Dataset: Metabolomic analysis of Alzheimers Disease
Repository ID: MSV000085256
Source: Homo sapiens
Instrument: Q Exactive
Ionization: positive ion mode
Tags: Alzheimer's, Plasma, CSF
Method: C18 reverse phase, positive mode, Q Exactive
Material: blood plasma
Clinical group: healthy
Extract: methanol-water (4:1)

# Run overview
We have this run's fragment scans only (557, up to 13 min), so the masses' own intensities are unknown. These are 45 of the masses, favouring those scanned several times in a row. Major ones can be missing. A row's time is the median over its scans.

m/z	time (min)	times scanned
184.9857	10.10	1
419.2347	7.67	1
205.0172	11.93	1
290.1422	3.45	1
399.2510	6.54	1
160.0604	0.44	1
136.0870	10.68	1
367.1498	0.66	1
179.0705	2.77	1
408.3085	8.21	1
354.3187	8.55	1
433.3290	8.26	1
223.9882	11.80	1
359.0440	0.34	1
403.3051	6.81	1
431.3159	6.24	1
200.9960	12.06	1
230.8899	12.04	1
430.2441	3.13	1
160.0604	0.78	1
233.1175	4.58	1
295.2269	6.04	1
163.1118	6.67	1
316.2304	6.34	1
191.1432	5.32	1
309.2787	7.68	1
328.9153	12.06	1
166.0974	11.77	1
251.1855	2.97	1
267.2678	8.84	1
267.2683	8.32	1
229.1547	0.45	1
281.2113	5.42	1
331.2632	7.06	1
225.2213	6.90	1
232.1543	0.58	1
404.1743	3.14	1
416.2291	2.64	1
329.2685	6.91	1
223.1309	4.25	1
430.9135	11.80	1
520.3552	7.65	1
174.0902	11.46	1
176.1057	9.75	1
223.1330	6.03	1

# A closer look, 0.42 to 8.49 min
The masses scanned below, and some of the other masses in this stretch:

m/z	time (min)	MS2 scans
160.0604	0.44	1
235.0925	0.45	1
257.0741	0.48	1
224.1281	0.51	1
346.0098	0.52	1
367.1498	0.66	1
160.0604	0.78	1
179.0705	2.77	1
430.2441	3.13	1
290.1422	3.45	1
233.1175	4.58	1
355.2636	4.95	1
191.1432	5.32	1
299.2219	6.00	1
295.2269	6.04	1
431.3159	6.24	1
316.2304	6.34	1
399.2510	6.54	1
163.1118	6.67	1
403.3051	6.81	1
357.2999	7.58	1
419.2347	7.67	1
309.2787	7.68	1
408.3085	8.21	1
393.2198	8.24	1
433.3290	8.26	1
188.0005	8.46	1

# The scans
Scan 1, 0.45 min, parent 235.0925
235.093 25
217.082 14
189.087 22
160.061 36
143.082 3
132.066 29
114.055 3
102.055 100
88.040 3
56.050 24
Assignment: Losses from the precursor: H2O to 217.082, CH2O2 to 189.087, C2H5NO2 to 160.061. Assigned product ions: 160.061 C6H10NO4+, 132.066 C5H10NO3+, 102.055 C4H8NO2+. Likely Ethylenediaminetriacetic acid, O=C(O)CNCCN(CC(=O)O)CC(=O)O (C8H14N2O6, [M+H]+).
Candidates for C8H14N2O6 [M+H]+, with the chance of each: Ethylenediaminetriacetic acid, O=C(O)CNCCN(CC(=O)O)CC(=O)O, p=0.71; other, p=0.29

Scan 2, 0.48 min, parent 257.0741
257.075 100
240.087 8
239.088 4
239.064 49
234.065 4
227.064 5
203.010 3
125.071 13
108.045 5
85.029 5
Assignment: Comes out with scan 1, and the two masses fit one molecule, C8H14N2O6, as [M+H]+ there and [M+Na]+ here. Losses from the precursor: H2O to 239.064, CH2O to 227.064. Tentatively Ethylenediaminetriacetic acid, O=C(O)CNCCN(CC(=O)O)CC(=O)O (C8H14N2O6, [M+Na]+). Another ion of the same compound would help confirm this.

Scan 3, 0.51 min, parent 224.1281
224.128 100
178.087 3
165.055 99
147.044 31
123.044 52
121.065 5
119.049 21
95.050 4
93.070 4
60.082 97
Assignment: Losses from the precursor: C3H9N to 165.055. Likely tyrosine betaine, C[N+](C)(C)C(Cc1ccc(O)cc1)C(=O)O (C12H18NO3, [M]+).
Candidates for C12H18NO3 [M]+, with the chance of each: tyrosine betaine, C[N+](C)(C)C(Cc1ccc(O)cc1)C(=O)O, p=0.75; other, p=0.25

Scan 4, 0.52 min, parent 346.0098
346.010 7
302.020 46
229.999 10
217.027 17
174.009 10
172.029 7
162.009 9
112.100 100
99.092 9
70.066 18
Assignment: Small ions: 99.092 C5H11N2+, 70.066 C4H8N+. Commonly read as 70.066 (proline immonium), though other structures fit. No confident formula. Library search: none.

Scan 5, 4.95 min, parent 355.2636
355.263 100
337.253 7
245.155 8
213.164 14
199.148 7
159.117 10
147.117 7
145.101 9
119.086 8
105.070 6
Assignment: Composition C24H35O2+; not identified further.

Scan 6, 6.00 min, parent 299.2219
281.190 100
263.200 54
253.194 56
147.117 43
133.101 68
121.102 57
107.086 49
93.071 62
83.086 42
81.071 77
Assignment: Assigned product ions: 147.117 C11H15+, 133.101 C10H13+, 121.102 C9H13+, 107.086 C8H11+, 93.071 C7H9+, 81.071 C6H9+. Composition C17H31O4+; not identified further.

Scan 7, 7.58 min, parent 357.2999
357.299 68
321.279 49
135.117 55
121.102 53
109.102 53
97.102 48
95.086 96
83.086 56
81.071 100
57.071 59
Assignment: Losses from the precursor: 2 H2O to 321.279. Small ions: 135.117 C10H15+, 121.102 C9H13+, 95.086 C7H11+, 83.086 C6H11+, 81.071 C6H9+. No confident formula. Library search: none.

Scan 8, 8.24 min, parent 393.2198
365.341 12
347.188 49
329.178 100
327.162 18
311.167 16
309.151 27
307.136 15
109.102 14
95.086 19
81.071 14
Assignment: Small ions: 109.102 C8H13+, 95.086 C7H11+, 81.071 C6H9+. No confident formula. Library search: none.

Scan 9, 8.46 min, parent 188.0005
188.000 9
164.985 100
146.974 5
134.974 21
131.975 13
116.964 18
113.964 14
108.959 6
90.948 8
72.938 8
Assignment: Reads as inorganic or metal-containing ion.

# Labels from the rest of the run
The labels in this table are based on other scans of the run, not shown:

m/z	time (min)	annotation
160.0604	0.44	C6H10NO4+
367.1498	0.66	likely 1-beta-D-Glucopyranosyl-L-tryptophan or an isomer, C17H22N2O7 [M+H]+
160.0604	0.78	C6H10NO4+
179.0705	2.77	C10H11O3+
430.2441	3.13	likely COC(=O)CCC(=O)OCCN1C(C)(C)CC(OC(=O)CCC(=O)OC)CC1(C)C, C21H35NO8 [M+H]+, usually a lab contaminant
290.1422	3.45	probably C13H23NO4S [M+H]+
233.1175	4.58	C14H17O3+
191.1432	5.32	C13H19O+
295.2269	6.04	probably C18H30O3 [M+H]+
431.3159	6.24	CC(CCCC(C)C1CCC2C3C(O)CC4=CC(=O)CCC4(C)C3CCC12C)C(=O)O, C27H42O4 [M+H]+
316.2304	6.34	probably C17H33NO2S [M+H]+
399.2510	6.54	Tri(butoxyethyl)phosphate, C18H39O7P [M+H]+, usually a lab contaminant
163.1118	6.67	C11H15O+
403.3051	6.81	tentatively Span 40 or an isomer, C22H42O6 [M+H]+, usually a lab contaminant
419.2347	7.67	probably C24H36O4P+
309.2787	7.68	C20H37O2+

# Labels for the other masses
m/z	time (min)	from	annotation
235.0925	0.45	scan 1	likely Ethylenediaminetriacetic acid, C8H14N2O6 [M+H]+
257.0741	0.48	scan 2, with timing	probably [M+Na]+ of the molecule that gives 235.0925 (likely Ethylenediaminetriacetic acid)
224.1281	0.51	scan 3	likely tyrosine betaine, C12H18NO3 [M]+
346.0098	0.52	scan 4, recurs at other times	no label (perhaps background, or a peak's tail)
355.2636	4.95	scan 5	C24H35O2+
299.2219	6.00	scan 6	C17H31O4+
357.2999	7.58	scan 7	no label
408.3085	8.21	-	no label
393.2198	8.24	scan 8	no label
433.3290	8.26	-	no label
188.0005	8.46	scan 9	probably an inorganic or metal-containing ion

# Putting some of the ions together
- At 0.45 min, 2 masses probably come from one molecule, likely Ethylenediaminetriacetic acid (C8H14N2O6): 235.0925 [M+H]+ and 257.0741 [M+Na]+.